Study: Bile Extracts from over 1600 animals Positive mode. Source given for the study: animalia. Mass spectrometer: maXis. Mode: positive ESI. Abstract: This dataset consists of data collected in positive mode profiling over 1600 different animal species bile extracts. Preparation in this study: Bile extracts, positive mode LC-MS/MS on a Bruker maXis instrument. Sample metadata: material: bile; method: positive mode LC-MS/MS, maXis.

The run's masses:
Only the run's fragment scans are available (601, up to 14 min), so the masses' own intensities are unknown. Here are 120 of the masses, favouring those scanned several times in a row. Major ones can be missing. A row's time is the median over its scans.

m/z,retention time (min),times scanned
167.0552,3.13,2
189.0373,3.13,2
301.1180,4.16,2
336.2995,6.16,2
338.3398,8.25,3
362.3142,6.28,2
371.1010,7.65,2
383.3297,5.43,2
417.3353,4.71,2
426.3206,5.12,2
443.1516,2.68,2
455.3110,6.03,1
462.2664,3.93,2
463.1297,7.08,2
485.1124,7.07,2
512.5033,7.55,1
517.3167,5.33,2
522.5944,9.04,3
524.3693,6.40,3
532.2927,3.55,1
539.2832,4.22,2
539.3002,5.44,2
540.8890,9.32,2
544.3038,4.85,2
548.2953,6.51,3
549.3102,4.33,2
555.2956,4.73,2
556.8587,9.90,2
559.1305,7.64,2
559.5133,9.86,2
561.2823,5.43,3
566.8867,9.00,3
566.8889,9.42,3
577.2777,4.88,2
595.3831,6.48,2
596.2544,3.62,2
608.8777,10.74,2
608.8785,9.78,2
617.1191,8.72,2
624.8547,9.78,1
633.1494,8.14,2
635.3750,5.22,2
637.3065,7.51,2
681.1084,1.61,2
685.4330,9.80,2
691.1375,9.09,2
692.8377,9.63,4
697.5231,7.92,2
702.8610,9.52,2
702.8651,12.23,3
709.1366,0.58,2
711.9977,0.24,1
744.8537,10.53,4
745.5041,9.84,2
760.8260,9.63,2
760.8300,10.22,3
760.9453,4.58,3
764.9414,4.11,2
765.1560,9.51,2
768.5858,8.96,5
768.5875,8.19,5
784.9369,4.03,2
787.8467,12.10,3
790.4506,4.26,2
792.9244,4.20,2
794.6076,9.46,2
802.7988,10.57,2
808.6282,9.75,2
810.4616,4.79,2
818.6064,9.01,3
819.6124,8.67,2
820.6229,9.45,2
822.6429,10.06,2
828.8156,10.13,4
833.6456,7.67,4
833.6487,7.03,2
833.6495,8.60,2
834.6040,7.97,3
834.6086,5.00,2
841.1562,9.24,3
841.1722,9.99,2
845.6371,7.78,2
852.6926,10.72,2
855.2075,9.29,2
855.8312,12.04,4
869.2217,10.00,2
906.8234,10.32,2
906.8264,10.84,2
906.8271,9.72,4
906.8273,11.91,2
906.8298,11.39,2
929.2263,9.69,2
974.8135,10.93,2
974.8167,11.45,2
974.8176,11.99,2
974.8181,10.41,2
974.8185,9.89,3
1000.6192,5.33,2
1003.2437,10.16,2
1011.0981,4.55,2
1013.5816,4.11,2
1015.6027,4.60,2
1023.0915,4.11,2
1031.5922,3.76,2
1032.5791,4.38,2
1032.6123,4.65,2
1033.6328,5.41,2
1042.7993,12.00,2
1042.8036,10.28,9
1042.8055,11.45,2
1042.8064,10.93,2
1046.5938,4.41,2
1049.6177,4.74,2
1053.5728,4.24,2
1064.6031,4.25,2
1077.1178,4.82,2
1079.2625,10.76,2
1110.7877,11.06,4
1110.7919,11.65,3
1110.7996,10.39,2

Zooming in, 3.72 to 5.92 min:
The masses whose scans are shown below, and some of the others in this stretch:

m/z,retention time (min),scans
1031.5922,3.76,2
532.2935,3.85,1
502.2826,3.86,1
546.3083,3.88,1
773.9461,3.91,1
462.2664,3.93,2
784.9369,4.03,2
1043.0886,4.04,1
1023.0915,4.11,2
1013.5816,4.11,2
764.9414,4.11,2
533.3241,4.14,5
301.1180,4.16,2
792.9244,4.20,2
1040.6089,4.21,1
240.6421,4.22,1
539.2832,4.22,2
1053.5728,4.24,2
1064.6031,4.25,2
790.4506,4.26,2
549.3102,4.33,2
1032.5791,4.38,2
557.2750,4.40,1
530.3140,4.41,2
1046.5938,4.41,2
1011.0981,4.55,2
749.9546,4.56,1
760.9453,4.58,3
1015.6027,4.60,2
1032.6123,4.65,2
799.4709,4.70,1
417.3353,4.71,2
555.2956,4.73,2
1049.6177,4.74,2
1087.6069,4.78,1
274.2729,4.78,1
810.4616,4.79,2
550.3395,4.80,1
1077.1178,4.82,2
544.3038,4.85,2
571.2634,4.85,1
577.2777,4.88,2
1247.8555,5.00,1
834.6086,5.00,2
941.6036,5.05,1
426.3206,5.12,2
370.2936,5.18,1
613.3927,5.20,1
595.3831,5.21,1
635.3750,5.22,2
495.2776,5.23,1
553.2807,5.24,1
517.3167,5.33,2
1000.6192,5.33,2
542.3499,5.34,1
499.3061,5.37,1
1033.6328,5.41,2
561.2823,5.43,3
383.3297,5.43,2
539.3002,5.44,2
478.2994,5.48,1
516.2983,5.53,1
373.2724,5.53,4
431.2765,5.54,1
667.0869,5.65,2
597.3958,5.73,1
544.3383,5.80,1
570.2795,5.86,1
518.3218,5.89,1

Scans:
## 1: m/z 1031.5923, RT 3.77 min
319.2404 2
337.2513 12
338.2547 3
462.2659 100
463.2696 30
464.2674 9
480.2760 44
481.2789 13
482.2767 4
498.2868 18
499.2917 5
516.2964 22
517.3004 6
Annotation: The ion is C52H91N2O14S2+.

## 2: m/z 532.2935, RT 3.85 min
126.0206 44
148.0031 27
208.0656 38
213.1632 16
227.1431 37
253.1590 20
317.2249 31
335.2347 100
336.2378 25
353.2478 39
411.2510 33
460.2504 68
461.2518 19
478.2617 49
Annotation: Likely formula C26H45NO8S ([M+H]+, ion C26H46NO8S+).
Structure candidates for C26H45NO8S [M+H]+, most likely first:
- CC(CCC(=O)NCCS(=O)(=O)O)C1CCC2(O)C3C(O)CC4CC(O)CC(O)C4(C)C3CCC12C (0.04)
- CC(CCC(=O)NCCS(=O)(=O)O)C1CCC2C3C(O)C(O)C4CC(O)CCC4(C)C3CC(O)C12C (in silico) (0.03)
- CC(CCC(=O)NCCS(=O)(=O)O)C1CCC2C3C(O)CC4CC(O)CC(O)C4(C)C3CC(O)C12C (in silico) (0.03)
- none of these (0.90)
Annotated peaks:
- m/z 478.2617 C26H40NO5S+ (3 H2O lost)
- m/z 460.2504 C26H38NO4S+
- m/z 335.2347 C24H31O+
- m/z 317.2249 C24H29+
- m/z 253.1590 C18H21O+
- m/z 227.1431 C16H19O+
- m/z 213.1632 C16H21+
- m/z 126.0206 C2H8NO3S+

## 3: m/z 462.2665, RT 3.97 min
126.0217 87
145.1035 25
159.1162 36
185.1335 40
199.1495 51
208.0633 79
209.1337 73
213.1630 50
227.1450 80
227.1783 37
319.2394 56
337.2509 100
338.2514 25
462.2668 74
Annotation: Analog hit: Taurocholic acid | CC(CCC(=O)NCCS(=O)(=O)O)C1CCC2C3C(O)CC4CC(O)CCC4(C)C3CC(O)C12C | [M+H-2H2O]+ | delta -18.0106 | -H2O. (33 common, 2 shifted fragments) That gives C26H40NO4S+. The scaffold is a hypothesis.
Annotated peaks:
- m/z 462.2668 C26H40NO4S+ precursor
- m/z 337.2509 C24H33O+
- m/z 319.2394 C24H31+
- m/z 227.1783 C17H23+
- m/z 227.1450 C13H23OS+
- m/z 213.1630 C16H21+
- m/z 208.0633 C7H14NO4S+
- m/z 185.1335 C14H17+
- m/z 159.1162 C12H15+
- m/z 145.1035 C8H17S+
- m/z 126.0217 C2H8NO3S+

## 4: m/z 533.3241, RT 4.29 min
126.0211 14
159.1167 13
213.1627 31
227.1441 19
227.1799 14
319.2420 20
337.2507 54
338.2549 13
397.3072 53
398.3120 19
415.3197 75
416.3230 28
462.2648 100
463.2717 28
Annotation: [M+NH4]+ of C26H45NO7S: Taurocholic acid, CC(CCC(=O)NCCS(=O)(=O)O)C1CCC2C3C(O)CC4CC(O)CCC4(C)C3CC(O)C12C, or an isomer much like it.
Structure candidates for C26H45NO7S [M+NH4]+, most likely first:
- Taurocholic acid, CC(CCC(=O)NCCS(=O)(=O)O)C1CCC2C3C(O)CC4CC(O)CCC4(C)C3CC(O)C12C (0.48)
- CC(CCC(=O)NCCS(=O)(=O)O)C1CCC2C3(O)CCC4CC(O)CCC4(C)C3CC(O)C12C (0.13)
- CC(CCC(=O)NCCS(=O)(=O)O)C1CCC2(O)C3C(O)CC4CC(O)CCC4(C)C3CCC12C (0.10)
- CC1CC(O)CC2CC(O)C3C(CC(O)C4(C)C(C(C)CCC(=O)NCCS(=O)(=O)O)CCC34)C12 (0.07)
- CC(CCC(=O)NCCS(=O)(=O)O)C1C(O)CC2C3C(O)CC4CC(O)CCC4(C)C3CCC21C (0.03)
- none of these (0.19)
Annotated peaks:
- m/z 463.2717 C23H43O7S+ (C3H6N2 lost)
- m/z 462.2648 C26H40NO4S+
- m/z 397.3072 C22H41N2O4+
- m/z 227.1799 C17H23+
- m/z 213.1627 C16H21+
- m/z 159.1167 C12H15+
- m/z 126.0211 C2H8NO3S+

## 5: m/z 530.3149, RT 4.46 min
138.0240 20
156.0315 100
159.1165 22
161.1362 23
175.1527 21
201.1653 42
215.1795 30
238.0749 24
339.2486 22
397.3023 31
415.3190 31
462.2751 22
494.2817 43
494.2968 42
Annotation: Likely formula C27H47NO7S ([M+H]+, ion C27H48NO7S+).
Structure candidates for C27H47NO7S [M+H]+, most likely first:
- CC(CCC(=O)NC(CO)CS(=O)(=O)O)C1CCC2C3C(O)CC4CC(O)CCC4(C)C3CCC12C (in silico) (0.14)
- CC(CCC(=O)NC(CO)CS(=O)(=O)O)C1CCC2C3CCC4CC(O)CCC4(C)C3CC(O)C12C (0.11)
- CC(CCC(=O)NCC(O)CS(=O)(=O)O)C1CCC2C3C(O)CC4CC(O)CCC4(C)C3CCC12C (in silico) (0.03)
- none of these (0.72)
Annotated peaks:
- m/z 494.2968 C27H44NO5S+ (2 H2O lost)
- m/z 238.0749 C8H16NO5S+
- m/z 215.1795 C16H23+
- m/z 201.1653 C12H25S+
- m/z 175.1527 C10H23S+
- m/z 161.1362 C9H21S+
- m/z 159.1165 C12H15+
- m/z 156.0315 C3H10NO4S+

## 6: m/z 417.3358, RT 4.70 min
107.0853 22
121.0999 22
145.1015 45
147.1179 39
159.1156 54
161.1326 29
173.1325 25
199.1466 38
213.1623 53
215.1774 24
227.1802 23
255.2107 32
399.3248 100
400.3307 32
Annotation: The ion is C27H45O3+.
Annotated peaks:
- m/z 399.3248 C27H43O2+ (H2O lost)
- m/z 255.2107 C19H27+
- m/z 227.1802 C17H23+
- m/z 215.1774 C16H23+
- m/z 213.1623 C16H21+
- m/z 199.1466 C15H19+
- m/z 173.1325 C13H17+
- m/z 161.1326 C12H17+
- m/z 159.1156 C12H15+
- m/z 147.1179 C11H15+
- m/z 145.1015 C11H13+
- m/z 121.0999 C9H13+
- m/z 107.0853 C8H11+

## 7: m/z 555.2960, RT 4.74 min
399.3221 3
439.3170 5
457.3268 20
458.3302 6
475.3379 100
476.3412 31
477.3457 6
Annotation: The ion is C27H48NaO8S+.
Annotated peaks:
- m/z 475.3379 C27H48NaO5+ (SO3 lost)
- m/z 457.3268 C27H46NaO4+ (H2O4S lost)
- m/z 439.3170 C24H48NaO3S+

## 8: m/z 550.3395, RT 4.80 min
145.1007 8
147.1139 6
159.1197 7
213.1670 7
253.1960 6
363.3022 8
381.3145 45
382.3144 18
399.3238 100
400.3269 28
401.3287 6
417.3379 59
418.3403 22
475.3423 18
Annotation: The ion is C27H52NO8S+.

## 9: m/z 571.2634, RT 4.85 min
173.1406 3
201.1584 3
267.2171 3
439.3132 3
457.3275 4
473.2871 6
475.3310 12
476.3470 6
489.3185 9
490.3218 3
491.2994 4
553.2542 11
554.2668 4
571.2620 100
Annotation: Losses from the precursor: H2O to 553.2542, H3PO4 to 473.2871.

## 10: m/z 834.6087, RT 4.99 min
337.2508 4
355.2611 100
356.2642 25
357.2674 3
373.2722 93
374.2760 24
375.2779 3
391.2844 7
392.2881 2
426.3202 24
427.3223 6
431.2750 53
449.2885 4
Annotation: The ion is C48H84NO10+.
Annotated peaks:
- m/z 426.3202 C24H44NO5+
- m/z 391.2844 C24H39O4+
- m/z 373.2722 C24H37O3+
- m/z 355.2611 C24H35O2+
- m/z 337.2508 C24H33O+

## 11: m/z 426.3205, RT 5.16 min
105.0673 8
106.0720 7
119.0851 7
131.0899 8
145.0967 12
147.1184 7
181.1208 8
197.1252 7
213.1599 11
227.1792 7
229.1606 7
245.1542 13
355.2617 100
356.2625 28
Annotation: [M+NH4]+ of C24H40O5; probably cholic acid, CC(CCC(=O)O)C1CCC2C3C(O)CC4CC(O)CCC4(C)C3CC(O)C12C or a near isomer.
Structure candidates for C24H40O5 [M+NH4]+, most likely first:
- cholic acid, CC(CCC(=O)O)C1CCC2C3C(O)CC4CC(O)CCC4(C)C3CC(O)C12C (0.11)
- avicholic acid, CC(CCC(=O)O)C1C(O)CC2C3C(O)CC4CC(O)CCC4(C)C3CCC21C (0.08)
- CC(CCC(=O)O)C1CCC2C3C(O)CC4CC(O)CCC4(C)C3C(O)CC12C (0.05)
- 3alpha,12alpha,15alpha-Trihydroxy-5beta-cholan-24-oic Acid, CC(CCC(=O)O)C1CC(O)C2C3CCC4CC(O)CCC4(C)C3CC(O)C12C (0.03)
- none of these (0.73)
Annotated peaks:
- m/z 355.2617 C24H35O2+
- m/z 227.1792 C17H23+
- m/z 181.1208 C11H17O2+
- m/z 119.0851 C9H11+

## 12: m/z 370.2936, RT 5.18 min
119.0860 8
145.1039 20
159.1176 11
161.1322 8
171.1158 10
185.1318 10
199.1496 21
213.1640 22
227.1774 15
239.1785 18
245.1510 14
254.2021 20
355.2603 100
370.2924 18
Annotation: The ion is C21H40NO4+. This scan alone may not settle the call. Some main peaks are unassigned, so the spectrum may be mixed.

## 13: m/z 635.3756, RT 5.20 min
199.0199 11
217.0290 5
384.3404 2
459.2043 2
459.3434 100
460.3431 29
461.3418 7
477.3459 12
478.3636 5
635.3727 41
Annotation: Likely formula C33H56O10 ([M+Na]+, ion C33H56NaO10+). This scan alone may not settle the call.
Structure candidates for C33H56O10 [M+Na]+, most likely first:
- cholestane-3,7,12,25-tetrol-3-glucuronide, CC(CCCC(C)(C)O)C1CCC2C3C(O)CC4CC(OC5OC(C(=O)O)C(O)C(O)C5O)CCC4(C)C3CC(O)C12C (0.14)
- CC(C)CC(CC(C)C1CCC2C3C(O)CC4CC(O)CCC4(C)C3CC(O)C12C)OC1OC(C(=O)O)C(O)C(O)C1O (0.03)
- none of these (0.83)
Annotated peaks:
- m/z 635.3727 C33H56NaO10+ precursor
- m/z 459.3434 C27H48NaO4+
- m/z 199.0199 C6H8NaO6+

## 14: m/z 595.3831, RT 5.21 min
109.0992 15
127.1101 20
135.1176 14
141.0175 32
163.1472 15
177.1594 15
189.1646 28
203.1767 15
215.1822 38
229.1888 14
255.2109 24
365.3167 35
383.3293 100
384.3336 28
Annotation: Best ion formula, uncertain: C33H55O9+.
Annotated peaks:
- m/z 383.3293 C27H43O+
- m/z 365.3167 C27H41+
- m/z 255.2109 C19H27+
- m/z 189.1646 C14H21+
- m/z 163.1472 C12H19+
- m/z 141.0175 C6H5O4+
- m/z 135.1176 C10H15+
- m/z 127.1101 C8H15O+

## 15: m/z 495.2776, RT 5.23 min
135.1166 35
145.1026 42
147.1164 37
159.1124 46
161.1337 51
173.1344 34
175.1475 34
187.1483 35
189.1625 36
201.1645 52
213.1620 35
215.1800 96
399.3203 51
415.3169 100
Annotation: Likely formula C27H46O8S ([M+H-2H2O]+, ion C27H43O6S+). Class: Steroids and steroid derivatives. This scan alone may not settle the call.
Annotated peaks:
- m/z 415.3169 C27H43O3+ (SO3 lost)
- m/z 215.1800 C16H23+
- m/z 213.1620 C16H21+
- m/z 201.1645 C15H21+
- m/z 189.1625 C14H21+
- m/z 187.1483 C14H19+
- m/z 175.1475 C13H19+
- m/z 173.1344 C10H21S+
- m/z 161.1337 C12H17+
- m/z 147.1164 C11H15+
- m/z 135.1166 C10H15+

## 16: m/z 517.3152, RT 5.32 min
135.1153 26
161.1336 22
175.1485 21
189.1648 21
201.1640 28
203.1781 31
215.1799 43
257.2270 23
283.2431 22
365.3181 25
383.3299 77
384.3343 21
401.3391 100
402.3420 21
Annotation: Likely formula C27H48O7S ([M+H]+, ion C27H49O7S+).
Annotated peaks:
- m/z 215.1799 C16H23+
- m/z 203.1781 C15H23+
- m/z 201.1640 C15H21+
- m/z 189.1648 C14H21+
- m/z 175.1485 C13H19+
- m/z 161.1336 C12H17+
- m/z 135.1153 C10H15+

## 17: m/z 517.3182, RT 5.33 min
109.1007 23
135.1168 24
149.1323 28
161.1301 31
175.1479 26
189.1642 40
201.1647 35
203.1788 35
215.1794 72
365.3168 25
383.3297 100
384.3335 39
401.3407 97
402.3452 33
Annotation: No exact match. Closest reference: a known compound, CC(CCCC(C)(O)COS(=O)(=O)O)C1CCC2C3C(O)CC4CC(O)CCC4(C)C3CC(O)C12C ([M+H-H2O]+ 515.3037), shifted by +2.0157 (+H2). 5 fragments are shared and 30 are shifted. Ion formula C27H49O7S+. Most simply two more hydrogens (a reduced form), position undetermined. The link is tentative.
Annotated peaks:
- m/z 401.3407 C24H49O2S+
- m/z 215.1794 C16H23+
- m/z 203.1788 C15H23+
- m/z 201.1647 C15H21+
- m/z 189.1642 C14H21+
- m/z 175.1479 C13H19+
- m/z 149.1323 C11H17+
- m/z 135.1168 C10H15+
- m/z 109.1007 C8H13+

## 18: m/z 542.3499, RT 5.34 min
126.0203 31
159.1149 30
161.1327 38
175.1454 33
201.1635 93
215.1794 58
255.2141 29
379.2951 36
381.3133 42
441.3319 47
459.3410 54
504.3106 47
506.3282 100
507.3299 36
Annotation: Best ion formula, uncertain: C29H52NO6S+.
Structure candidates for C29H51NO6S [M+H]+, most likely first:
- 3alpha,7alpha-dihydroxy-5beta-cholestan-26-oyl taurine, CC(CCCC(C)C1CCC2C3C(O)CC4CC(O)CCC4(C)C3CCC12C)C(=O)NCCS(=O)(=O)O (0.19)
- none of these (0.81)
Annotated peaks:
- m/z 506.3282 C29H48NO4S+ (2 H2O lost)
- m/z 441.3319 C29H45O3+
- m/z 381.3133 C27H41O+
- m/z 255.2141 C16H31S+
- m/z 215.1794 C16H23+
- m/z 201.1635 C15H21+
- m/z 161.1327 C12H17+
- m/z 126.0203 C2H8NO3S+

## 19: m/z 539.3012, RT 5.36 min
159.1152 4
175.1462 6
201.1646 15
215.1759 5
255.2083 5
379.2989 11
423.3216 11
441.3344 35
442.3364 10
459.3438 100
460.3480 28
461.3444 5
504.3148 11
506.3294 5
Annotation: Likely formula C27H48O7S ([M+Na]+, ion C27H48NaO7S+).
Annotated peaks:
- m/z 459.3438 C27H48NaO4+ (SO3 lost)
- m/z 441.3344 C27H46NaO3+ (H2O4S lost)
- m/z 201.1646 C15H21+

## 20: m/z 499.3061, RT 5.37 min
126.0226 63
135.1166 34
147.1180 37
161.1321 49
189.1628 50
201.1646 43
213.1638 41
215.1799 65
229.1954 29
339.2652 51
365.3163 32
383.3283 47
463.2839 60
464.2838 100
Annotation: Best ion formula, uncertain: C27H47O6S+.
Annotated peaks:
- m/z 463.2839 C27H43O4S+ (2 H2O lost)
- m/z 339.2652 C24H35O+
- m/z 229.1954 C17H25+
- m/z 215.1799 C16H23+
- m/z 213.1638 C16H21+
- m/z 201.1646 C15H21+
- m/z 189.1628 C14H21+
- m/z 161.1321 C12H17+
- m/z 147.1180 C11H15+
- m/z 135.1166 C10H15+

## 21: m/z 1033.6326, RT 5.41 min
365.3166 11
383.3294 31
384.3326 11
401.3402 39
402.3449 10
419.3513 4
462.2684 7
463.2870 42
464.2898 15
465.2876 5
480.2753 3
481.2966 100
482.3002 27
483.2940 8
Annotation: Best ion formula, uncertain: C54H97O14S2+. Class: Steroids and steroid derivatives.
Annotated peaks:
- m/z 401.3402 C27H45O2+
- m/z 383.3294 C27H43O+
- m/z 365.3166 C27H41+

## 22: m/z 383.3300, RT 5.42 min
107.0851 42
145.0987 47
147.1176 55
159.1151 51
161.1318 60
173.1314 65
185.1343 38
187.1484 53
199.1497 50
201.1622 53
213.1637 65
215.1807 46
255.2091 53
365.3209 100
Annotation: The ion is C27H43O+.
Annotated peaks:
- m/z 365.3209 C27H41+ (H2O lost)
- m/z 255.2091 C19H27+
- m/z 215.1807 C16H23+
- m/z 213.1637 C16H21+
- m/z 201.1622 C15H21+
- m/z 187.1484 C14H19+
- m/z 173.1314 C13H17+
- m/z 161.1318 C12H17+
- m/z 147.1176 C11H15+
- m/z 107.0851 C8H11+

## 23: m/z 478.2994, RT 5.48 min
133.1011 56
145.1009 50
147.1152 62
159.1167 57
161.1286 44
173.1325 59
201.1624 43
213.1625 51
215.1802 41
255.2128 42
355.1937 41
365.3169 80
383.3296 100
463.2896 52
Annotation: Low-mass fragments fit 173.1325 C13H17+, 159.1167 C12H15+, 145.1009 C11H13+, 133.1011 C10H13+.

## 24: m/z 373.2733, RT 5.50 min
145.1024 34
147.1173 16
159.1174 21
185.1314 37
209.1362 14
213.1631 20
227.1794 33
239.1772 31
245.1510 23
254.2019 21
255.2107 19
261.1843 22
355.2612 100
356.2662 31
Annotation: The ion is C24H37O3+.
Annotated peaks:
- m/z 355.2612 C24H35O2+ (H2O lost)
- m/z 261.1843 C17H25O2+
- m/z 255.2107 C19H27+
- m/z 245.1510 C16H21O2+
- m/z 239.1772 C18H23+
- m/z 227.1794 C17H23+
- m/z 213.1631 C16H21+
- m/z 185.1314 C14H17+
- m/z 159.1174 C12H15+
- m/z 147.1173 C11H15+
- m/z 145.1024 C11H13+

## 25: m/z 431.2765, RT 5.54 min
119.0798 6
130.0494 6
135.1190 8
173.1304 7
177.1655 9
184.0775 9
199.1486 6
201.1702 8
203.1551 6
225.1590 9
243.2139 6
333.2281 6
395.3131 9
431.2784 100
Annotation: Best ion formula, uncertain: C24H40NaO5+. This scan alone may not settle the call.

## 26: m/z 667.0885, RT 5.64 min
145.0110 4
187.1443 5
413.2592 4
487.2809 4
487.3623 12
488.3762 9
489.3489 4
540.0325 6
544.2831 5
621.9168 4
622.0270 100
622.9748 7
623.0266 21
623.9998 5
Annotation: Losses from the precursor: C2H7N to 622.0270.

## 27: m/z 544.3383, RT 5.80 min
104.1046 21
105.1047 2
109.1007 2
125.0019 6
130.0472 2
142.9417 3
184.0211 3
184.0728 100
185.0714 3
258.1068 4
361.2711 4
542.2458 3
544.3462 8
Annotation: Likely the lipid LPC 20:4 (C28H50NO7P, [M+H]+).
Annotated peaks:
- m/z 184.0728 C5H15NO4P+

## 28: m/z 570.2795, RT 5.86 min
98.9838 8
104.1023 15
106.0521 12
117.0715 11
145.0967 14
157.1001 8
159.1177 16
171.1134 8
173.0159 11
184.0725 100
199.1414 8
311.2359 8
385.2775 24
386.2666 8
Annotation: A weak lead: LPS 22:6, C28H44NO9P, [M+H]+.
Annotated peaks:
- m/z 184.0725 C5H15NO4P+
- m/z 159.1177 C12H15+
- m/z 157.1001 C12H13+
- m/z 98.9838 H4O4P+

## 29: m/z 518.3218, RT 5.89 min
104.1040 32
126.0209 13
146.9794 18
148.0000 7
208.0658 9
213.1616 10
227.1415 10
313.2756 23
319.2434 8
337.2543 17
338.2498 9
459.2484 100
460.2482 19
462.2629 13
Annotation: Likely the lipid LPC 16:0 (C24H50NO7P, [M+Na]+).
Annotated peaks:
- m/z 459.2484 C21H41NaO7P+ (C3H9N lost)

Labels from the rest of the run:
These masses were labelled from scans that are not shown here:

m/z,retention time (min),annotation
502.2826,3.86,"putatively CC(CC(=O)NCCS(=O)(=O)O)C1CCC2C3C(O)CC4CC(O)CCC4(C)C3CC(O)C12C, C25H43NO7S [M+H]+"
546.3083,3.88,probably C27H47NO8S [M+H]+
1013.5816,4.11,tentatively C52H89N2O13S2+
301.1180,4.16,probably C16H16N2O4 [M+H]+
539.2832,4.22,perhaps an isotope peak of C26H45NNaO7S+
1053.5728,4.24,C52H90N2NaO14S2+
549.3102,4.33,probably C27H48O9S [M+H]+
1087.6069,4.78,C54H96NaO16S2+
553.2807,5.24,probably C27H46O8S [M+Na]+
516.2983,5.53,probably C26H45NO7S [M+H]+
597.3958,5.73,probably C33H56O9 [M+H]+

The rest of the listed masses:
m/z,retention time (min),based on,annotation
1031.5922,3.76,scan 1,C52H91N2O14S2+
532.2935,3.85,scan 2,probably C26H45NO8S [M+H]+
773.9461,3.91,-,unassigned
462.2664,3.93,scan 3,C26H40NO4S+
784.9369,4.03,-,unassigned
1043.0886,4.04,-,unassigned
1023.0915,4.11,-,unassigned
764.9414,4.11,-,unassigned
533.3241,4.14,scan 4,"Taurocholic acid or an isomer, C26H45NO7S [M+NH4]+"
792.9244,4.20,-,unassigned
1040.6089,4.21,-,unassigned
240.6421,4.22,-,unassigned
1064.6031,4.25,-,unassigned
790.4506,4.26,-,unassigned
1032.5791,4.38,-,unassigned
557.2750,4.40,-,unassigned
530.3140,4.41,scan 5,probably C27H47NO7S [M+H]+
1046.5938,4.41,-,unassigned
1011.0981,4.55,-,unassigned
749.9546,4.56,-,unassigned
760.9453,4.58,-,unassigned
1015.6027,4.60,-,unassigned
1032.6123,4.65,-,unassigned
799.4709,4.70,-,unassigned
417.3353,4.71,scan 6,C27H45O3+
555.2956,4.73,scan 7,C27H48NaO8S+
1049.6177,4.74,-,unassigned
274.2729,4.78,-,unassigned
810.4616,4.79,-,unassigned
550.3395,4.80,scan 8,probably C27H52NO8S+
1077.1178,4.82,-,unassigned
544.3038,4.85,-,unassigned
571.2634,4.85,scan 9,unassigned
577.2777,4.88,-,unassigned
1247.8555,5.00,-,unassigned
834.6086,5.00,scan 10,C48H84NO10+
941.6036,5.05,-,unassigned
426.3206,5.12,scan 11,"likely cholic acid or an isomer, C24H40O5 [M+NH4]+"
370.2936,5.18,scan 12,probably C21H40NO4+ (the spectrum may be mixed)
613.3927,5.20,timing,probably [M+H]+ of the molecule that gives 635.3750 (C33H56O10)
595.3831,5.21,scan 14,tentatively C33H55O9+
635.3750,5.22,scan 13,probably C33H56O10 [M+Na]+
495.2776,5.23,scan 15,probably C27H46O8S [M+H-2H2O]+
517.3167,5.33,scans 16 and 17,probably C27H48O7S [M+H]+
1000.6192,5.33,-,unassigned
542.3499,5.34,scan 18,tentatively C29H52NO6S+
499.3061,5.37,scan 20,tentatively C27H47O6S+
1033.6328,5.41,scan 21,tentatively C54H97O14S2+
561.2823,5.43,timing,probably [M+2Na-H]+ of the molecule that gives 539.3002 (C27H48O7S)
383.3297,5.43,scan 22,C27H43O+
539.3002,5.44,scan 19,probably C27H48O7S [M+Na]+
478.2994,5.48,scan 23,unassigned
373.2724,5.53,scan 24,C24H37O3+
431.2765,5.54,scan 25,tentatively C24H40NaO5+
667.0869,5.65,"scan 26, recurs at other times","unassigned (perhaps background, or a peak's tail)"
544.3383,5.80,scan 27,"likely LPC 20:4, C28H50NO7P [M+H]+"
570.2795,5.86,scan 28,"tentatively LPS 22:6, C28H44NO9P [M+H]+"
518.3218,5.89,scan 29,"likely LPC 16:0, C24H50NO7P [M+Na]+"

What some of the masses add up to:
- At 5.22 min, 2 masses probably come from one molecule, C33H56O10: 635.3750 [M+Na]+ and 613.3927 [M+H]+.
- At 5.44 min, 2 masses probably come from one molecule, C27H48O7S: 539.3002 [M+Na]+ and 561.2823 [M+2Na-H]+.